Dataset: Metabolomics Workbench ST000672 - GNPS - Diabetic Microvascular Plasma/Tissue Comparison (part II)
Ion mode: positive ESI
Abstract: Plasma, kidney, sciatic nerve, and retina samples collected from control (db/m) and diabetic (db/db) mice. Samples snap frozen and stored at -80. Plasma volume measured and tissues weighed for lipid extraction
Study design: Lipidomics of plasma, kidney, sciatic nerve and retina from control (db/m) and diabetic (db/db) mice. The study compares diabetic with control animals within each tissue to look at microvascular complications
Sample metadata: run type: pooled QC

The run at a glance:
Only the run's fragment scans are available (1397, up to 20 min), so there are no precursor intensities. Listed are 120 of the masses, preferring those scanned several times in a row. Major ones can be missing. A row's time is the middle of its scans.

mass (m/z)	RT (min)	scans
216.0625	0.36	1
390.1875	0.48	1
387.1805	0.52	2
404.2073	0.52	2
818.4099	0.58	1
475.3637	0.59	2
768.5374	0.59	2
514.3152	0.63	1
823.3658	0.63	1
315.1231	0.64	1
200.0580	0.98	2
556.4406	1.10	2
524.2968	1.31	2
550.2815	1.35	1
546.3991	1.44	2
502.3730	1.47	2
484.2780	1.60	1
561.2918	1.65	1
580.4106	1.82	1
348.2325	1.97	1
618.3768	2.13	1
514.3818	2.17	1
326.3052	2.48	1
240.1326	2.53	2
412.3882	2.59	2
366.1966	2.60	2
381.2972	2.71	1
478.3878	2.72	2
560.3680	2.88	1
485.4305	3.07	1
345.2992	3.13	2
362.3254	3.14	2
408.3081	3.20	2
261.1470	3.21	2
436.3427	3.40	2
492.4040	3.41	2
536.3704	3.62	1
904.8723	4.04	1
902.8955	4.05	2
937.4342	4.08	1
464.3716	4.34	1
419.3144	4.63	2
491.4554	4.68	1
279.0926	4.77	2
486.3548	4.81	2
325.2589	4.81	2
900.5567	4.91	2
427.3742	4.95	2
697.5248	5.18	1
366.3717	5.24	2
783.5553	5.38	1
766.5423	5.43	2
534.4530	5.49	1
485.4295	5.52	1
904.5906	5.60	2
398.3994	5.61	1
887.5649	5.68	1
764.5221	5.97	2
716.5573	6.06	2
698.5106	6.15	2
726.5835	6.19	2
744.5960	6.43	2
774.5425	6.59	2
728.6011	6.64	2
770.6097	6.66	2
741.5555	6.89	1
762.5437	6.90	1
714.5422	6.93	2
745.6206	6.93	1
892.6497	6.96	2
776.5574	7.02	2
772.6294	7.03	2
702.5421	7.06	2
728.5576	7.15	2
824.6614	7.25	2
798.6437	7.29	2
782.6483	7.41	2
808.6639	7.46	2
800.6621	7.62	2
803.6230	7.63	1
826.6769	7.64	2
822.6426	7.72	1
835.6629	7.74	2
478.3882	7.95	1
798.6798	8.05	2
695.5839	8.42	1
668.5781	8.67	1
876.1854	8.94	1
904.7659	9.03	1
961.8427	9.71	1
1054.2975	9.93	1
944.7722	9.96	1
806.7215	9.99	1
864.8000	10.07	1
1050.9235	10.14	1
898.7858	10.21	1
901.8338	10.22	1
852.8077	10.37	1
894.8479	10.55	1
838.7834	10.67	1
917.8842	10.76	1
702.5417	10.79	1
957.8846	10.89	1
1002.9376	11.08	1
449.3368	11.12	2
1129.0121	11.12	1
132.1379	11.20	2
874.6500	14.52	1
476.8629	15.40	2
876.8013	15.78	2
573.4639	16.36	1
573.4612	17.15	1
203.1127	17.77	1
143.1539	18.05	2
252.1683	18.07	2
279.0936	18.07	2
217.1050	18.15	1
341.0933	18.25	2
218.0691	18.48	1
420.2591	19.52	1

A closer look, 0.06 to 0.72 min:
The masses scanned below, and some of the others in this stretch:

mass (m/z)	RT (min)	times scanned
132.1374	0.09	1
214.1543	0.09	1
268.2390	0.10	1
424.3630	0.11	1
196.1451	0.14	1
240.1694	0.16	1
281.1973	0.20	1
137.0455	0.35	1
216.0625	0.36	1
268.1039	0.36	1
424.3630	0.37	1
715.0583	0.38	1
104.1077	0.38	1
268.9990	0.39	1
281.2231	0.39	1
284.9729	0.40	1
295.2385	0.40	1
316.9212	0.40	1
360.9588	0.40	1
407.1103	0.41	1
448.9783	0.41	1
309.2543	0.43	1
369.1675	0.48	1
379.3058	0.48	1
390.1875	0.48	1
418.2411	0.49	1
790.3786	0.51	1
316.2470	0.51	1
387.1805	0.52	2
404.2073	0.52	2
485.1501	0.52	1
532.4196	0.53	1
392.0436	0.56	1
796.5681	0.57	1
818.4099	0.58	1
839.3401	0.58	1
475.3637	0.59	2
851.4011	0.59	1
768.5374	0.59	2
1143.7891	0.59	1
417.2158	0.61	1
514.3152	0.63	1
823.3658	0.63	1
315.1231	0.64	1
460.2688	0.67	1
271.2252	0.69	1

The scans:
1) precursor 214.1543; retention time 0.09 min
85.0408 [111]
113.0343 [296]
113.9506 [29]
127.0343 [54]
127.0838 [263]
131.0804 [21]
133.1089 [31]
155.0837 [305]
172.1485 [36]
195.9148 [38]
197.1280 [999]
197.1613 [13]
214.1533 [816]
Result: Tentative composition C10H20N3O2+.
Annotated peaks:
85.0408: C3H5N2O+ (loss of C7H15NO)
113.0343: C4H5N2O2+ (loss of C6H15N)
197.1280: C10H17N2O2+ (loss of NH3)
214.1533: precursor

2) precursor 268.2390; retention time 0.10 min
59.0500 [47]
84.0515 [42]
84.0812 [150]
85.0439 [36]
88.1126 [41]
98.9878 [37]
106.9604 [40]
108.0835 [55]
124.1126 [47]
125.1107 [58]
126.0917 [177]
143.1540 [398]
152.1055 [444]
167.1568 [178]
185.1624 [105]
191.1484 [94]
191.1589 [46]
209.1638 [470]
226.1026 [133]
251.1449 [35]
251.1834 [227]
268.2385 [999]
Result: By mass alone: 143.1540 C8H19N2+, 124.1126 C8H14N+, 88.1126 C5H14N+, 84.0812 C5H10N+, 59.0500 C3H7O+. No formula scored well. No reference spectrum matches.

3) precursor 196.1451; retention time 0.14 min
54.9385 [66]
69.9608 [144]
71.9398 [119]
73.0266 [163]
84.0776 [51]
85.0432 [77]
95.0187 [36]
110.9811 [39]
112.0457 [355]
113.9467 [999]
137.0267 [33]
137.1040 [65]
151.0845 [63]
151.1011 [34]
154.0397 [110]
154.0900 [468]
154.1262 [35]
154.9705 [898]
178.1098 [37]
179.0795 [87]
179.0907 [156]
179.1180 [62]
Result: Tentative composition C10H18N3O+. This ion alone may not settle the call. Much of the strong signal is not assigned to this ion.

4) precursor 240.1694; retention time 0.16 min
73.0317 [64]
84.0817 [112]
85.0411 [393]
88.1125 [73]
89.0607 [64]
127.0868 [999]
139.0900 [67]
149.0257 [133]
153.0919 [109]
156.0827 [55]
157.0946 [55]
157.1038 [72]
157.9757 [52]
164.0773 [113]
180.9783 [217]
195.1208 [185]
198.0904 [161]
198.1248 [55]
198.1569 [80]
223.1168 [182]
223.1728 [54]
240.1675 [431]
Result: By mass alone: 89.0607 C4H9O2+, 88.1125 C5H14N+, 84.0817 C5H10N+. No formula scored well. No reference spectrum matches.

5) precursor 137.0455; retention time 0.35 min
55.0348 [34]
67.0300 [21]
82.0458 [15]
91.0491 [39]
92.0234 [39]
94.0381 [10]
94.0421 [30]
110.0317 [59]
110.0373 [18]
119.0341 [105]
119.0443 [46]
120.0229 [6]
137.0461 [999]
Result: Likely formula C5H4N4O ([M+H]+, ion C5H5N4O+).

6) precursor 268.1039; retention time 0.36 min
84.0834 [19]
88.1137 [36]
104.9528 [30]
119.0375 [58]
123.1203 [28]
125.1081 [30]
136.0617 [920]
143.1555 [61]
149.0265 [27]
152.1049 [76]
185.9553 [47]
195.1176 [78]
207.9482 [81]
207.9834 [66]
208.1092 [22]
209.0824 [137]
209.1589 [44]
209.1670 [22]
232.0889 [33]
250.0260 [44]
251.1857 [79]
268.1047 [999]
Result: Tentative composition C10H14N5O4+.
Annotated peaks:
136.0617: C5H6N5+ (loss of C5H8O4)
268.1047: precursor
Ranked candidates for C10H13N5O4 [M+H]+:
Adenosine, Nc1ncnc2c1ncn2C1OC(CO)C(O)C1O (0.28)
not listed (0.72)

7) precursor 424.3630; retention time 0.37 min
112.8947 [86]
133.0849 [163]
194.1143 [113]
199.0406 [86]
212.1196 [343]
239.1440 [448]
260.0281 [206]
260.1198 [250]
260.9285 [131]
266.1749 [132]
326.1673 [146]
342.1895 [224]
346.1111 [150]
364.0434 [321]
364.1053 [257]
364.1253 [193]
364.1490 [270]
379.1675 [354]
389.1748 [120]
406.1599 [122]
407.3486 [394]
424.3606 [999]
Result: Tentative composition C22H50NO6+.

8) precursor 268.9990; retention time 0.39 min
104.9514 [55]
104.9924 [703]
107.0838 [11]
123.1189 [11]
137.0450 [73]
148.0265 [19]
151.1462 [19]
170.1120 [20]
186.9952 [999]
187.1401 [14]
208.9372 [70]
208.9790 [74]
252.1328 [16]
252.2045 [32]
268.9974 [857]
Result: Reads as salt cluster ion (C6H9O6Na4+).

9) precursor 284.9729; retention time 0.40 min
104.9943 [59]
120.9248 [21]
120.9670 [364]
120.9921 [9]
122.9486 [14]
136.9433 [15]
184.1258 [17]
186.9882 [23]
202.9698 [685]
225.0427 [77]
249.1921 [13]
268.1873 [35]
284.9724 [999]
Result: Likely inorganic or metal-containing ion.

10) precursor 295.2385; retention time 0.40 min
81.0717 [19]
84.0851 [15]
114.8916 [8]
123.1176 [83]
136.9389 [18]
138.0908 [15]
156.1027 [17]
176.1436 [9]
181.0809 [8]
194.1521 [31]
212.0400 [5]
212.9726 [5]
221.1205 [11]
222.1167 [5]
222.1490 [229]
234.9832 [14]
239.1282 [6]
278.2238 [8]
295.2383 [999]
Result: By mass alone: 156.1027 C8H14NO2+, 123.1176 C9H15+. Ranked ion formulas (unconfirmed): C17H31N2O2+, score 0.31. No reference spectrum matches.

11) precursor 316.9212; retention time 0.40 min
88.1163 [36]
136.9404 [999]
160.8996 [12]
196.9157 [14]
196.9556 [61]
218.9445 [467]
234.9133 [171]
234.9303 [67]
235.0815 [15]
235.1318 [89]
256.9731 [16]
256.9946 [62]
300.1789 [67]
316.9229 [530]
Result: Reads as salt cluster ion (C4H9O8PNaK2+).

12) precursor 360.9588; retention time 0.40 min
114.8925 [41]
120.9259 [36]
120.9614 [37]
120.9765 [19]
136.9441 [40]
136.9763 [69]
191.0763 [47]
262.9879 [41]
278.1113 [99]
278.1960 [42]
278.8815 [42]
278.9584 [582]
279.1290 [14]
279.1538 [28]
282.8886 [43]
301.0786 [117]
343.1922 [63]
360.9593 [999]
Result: Likely inorganic or metal-containing ion. A better scan would help confirm this.

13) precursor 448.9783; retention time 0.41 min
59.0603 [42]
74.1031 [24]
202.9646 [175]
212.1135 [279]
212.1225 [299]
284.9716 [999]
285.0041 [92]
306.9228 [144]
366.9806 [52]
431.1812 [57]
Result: Likely inorganic or metal-containing ion. A better scan would help confirm this.

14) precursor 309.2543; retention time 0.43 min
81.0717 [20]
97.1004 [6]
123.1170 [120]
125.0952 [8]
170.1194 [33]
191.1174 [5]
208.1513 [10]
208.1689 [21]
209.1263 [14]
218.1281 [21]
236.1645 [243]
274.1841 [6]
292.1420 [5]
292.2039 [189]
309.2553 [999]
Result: Tentative composition C18H33N2O2+. A better scan would help confirm this.
Annotated peaks:
123.1170: C9H15+ (loss of C9H18N2O2)
208.1689: C13H22NO+ (loss of C5H11NO)
236.1645: C14H22NO2+ (loss of C4H11N)
309.2553: precursor

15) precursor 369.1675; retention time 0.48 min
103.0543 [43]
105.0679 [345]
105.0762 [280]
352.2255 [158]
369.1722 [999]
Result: Tentative composition C22H25O5+. This ion alone may not settle the call.

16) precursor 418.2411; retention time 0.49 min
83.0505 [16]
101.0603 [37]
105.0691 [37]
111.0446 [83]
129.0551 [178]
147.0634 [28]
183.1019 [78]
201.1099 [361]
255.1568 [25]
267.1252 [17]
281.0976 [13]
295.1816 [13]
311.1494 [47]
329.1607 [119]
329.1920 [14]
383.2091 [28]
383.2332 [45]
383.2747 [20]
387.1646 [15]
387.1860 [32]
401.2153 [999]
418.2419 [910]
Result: [M+NH4]+ of C20H32O8; best candidate, uncertain: (AA-BD)2 cylic, O=C1CCCCC(=O)OCCCCOC(=O)CCCCC(=O)OCCCCO1. Likely class: Carboxylic acids and derivatives.
Annotated peaks:
111.0446: C6H7O2+
129.0551: C6H9O3+
183.1019: C10H15O3+
329.1607: C16H25O7+ (loss of C4H11NO)
401.2153: C20H33O8+ (loss of NH3)
418.2419: precursor
Ranked candidates for C20H32O8 [M+NH4]+:
(AA-BD)2 cylic, O=C1CCCCC(=O)OCCCCOC(=O)CCCCC(=O)OCCCCO1 (0.68)
not listed (0.32)

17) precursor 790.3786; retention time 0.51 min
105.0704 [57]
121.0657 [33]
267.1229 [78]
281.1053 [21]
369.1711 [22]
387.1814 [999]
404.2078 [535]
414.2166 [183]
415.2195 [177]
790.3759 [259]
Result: Tentative composition C44H56NO12+. This ion alone may not settle the call.
Annotated peaks:
105.0704: C8H9+
267.1229: C14H19O5+
387.1814: C22H27O6+
404.2078: C22H30NO6+
414.2166: C28H30O3+•
790.3759: precursor

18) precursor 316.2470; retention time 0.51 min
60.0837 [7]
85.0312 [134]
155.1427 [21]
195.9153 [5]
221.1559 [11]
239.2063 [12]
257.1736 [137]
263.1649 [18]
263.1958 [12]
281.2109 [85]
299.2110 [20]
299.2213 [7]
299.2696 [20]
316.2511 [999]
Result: Mass differences fit H2O + NH3 to 281.2109, C3H9N to 257.1736. No formula scored well. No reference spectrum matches.

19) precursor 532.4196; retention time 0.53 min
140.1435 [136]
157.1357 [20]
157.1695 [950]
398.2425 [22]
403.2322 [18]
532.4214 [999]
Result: By mass alone: 157.1695 C9H21N2+, 140.1435 C9H18N+. No formula scored well. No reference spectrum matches.

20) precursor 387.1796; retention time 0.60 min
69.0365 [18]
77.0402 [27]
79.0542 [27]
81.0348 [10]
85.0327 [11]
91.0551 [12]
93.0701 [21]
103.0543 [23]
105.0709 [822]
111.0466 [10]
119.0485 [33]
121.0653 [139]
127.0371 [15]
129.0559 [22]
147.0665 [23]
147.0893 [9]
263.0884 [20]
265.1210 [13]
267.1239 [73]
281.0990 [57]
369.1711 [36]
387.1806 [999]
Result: Likely formula C22H26O6 ([M+H]+, ion C22H27O6+).
Annotated peaks:
105.0709: C8H9+
121.0653: C8H9O+
267.1239: C14H19O5+ (loss of C8H8O)
369.1711: C22H25O5+ (loss of H2O)
387.1806: precursor
Ranked candidates for C22H26O6 [M+H]+:
Cc1ccc(C2OC3COC(c4ccc(C)cc4)OC3C(C(O)CO)O2)cc1 (0.51)
Cc1ccc(C2OCC(C3OC(c4ccc(C)cc4)OC3C(O)CO)O2)cc1 (0.05)
Cc1ccc(C2OCC(C(O)C(O)C3COC(c4ccc(C)cc4)O3)O2)cc1 (0.04)
not listed (0.40)

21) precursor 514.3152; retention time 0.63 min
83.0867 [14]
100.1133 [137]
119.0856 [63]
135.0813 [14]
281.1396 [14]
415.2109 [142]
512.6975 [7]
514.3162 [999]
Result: By mass alone: 135.0813 C9H11O+, 119.0856 C9H11+, 83.0867 C6H11+. No formula scored well. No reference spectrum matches.

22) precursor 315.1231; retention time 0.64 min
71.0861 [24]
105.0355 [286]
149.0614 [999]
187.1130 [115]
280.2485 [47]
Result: The ion is C18H19O5+. A better scan would help confirm this.

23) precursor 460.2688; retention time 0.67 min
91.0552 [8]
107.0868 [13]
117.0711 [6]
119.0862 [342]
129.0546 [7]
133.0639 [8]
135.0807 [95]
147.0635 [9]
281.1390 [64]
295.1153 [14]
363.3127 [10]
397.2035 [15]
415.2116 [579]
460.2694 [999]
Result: Tentative composition C26H38NO6+.
Annotated peaks:
119.0862: C9H11+
135.0807: C9H11O+
281.1390: C15H21O5+ (loss of C11H17NO)
415.2116: C24H31O6+ (loss of C2H7N)
460.2694: precursor

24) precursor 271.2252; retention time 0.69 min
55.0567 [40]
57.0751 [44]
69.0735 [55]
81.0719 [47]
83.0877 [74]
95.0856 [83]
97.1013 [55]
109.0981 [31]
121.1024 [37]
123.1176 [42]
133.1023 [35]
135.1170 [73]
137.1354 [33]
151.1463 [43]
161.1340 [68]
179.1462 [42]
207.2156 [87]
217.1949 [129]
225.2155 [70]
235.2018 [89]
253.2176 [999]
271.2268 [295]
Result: Likely formula C16H30O3 ([M+H]+, ion C16H31O3+). A better scan would help confirm this.
Annotated peaks:
95.0856: C7H11+ (loss of C9H20O3)
97.1013: C7H13+ (loss of C9H18O3)
123.1176: C9H15+ (loss of C7H16O3)
135.1170: C10H15+
217.1949: C16H25+ (loss of 3 H2O)
253.2176: C16H29O2+ (loss of H2O)
271.2268: precursor
Ranked candidates for C16H30O3 [M+H]+:
8-Oxohexadecanoic acid, CCCCCCCCC(=O)CCCCCCC(=O)O (0.08)
4-keto palmitic acid, CCCCCCCCCCCCC(=O)CCC(=O)O (0.05)
9-Oxohexadecanoic acid, CCCCCCCC(=O)CCCCCCCC(=O)O (0.03)
not listed (0.84)

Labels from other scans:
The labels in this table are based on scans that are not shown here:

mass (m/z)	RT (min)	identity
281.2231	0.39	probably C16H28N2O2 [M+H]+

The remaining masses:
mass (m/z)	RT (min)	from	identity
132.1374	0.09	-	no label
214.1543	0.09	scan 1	tentatively C10H20N3O2+
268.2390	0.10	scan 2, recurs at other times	no label (perhaps background, or a peak's tail)
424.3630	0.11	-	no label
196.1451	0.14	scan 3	tentatively C10H18N3O+ (the spectrum may be mixed)
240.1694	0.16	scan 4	no label
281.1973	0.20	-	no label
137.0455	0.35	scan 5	probably C5H4N4O [M+H]+
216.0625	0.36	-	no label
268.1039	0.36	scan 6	tentatively C10H14N5O4+
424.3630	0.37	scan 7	tentatively C22H50NO6+
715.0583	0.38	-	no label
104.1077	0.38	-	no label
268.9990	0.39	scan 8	probably a salt cluster ion
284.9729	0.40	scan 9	probably an inorganic or metal-containing ion
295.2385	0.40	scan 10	no label
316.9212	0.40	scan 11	probably a salt cluster ion
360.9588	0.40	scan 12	probably an inorganic or metal-containing ion
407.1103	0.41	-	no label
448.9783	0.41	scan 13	probably an inorganic or metal-containing ion
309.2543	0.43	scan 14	tentatively C18H33N2O2+
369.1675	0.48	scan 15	tentatively C22H25O5+
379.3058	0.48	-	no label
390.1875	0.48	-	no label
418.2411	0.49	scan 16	tentatively (AA-BD)2 cylic, C20H32O8 [M+NH4]+, usually a lab contaminant
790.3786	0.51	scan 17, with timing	probably [2M+NH4]+ of the molecule that gives 387.1805 (C22H26O6)
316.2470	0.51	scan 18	no label
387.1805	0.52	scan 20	probably C22H26O6 [M+H]+
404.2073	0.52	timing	probably [M+NH4]+ of the molecule that gives 387.1805 (C22H26O6)
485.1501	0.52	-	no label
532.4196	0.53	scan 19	no label
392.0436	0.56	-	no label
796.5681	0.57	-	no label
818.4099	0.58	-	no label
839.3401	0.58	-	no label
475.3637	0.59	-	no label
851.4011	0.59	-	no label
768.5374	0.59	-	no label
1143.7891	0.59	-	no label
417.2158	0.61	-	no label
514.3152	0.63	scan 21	no label
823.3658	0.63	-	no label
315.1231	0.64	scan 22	probably C18H19O5+
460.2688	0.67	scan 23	tentatively C26H38NO6+
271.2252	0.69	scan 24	probably C16H30O3 [M+H]+

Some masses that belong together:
- At 0.52 min, 3 masses probably come from one molecule, C22H26O6: 387.1805 [M+H]+, 404.2073 [M+NH4]+ and 790.3786 [2M+NH4]+.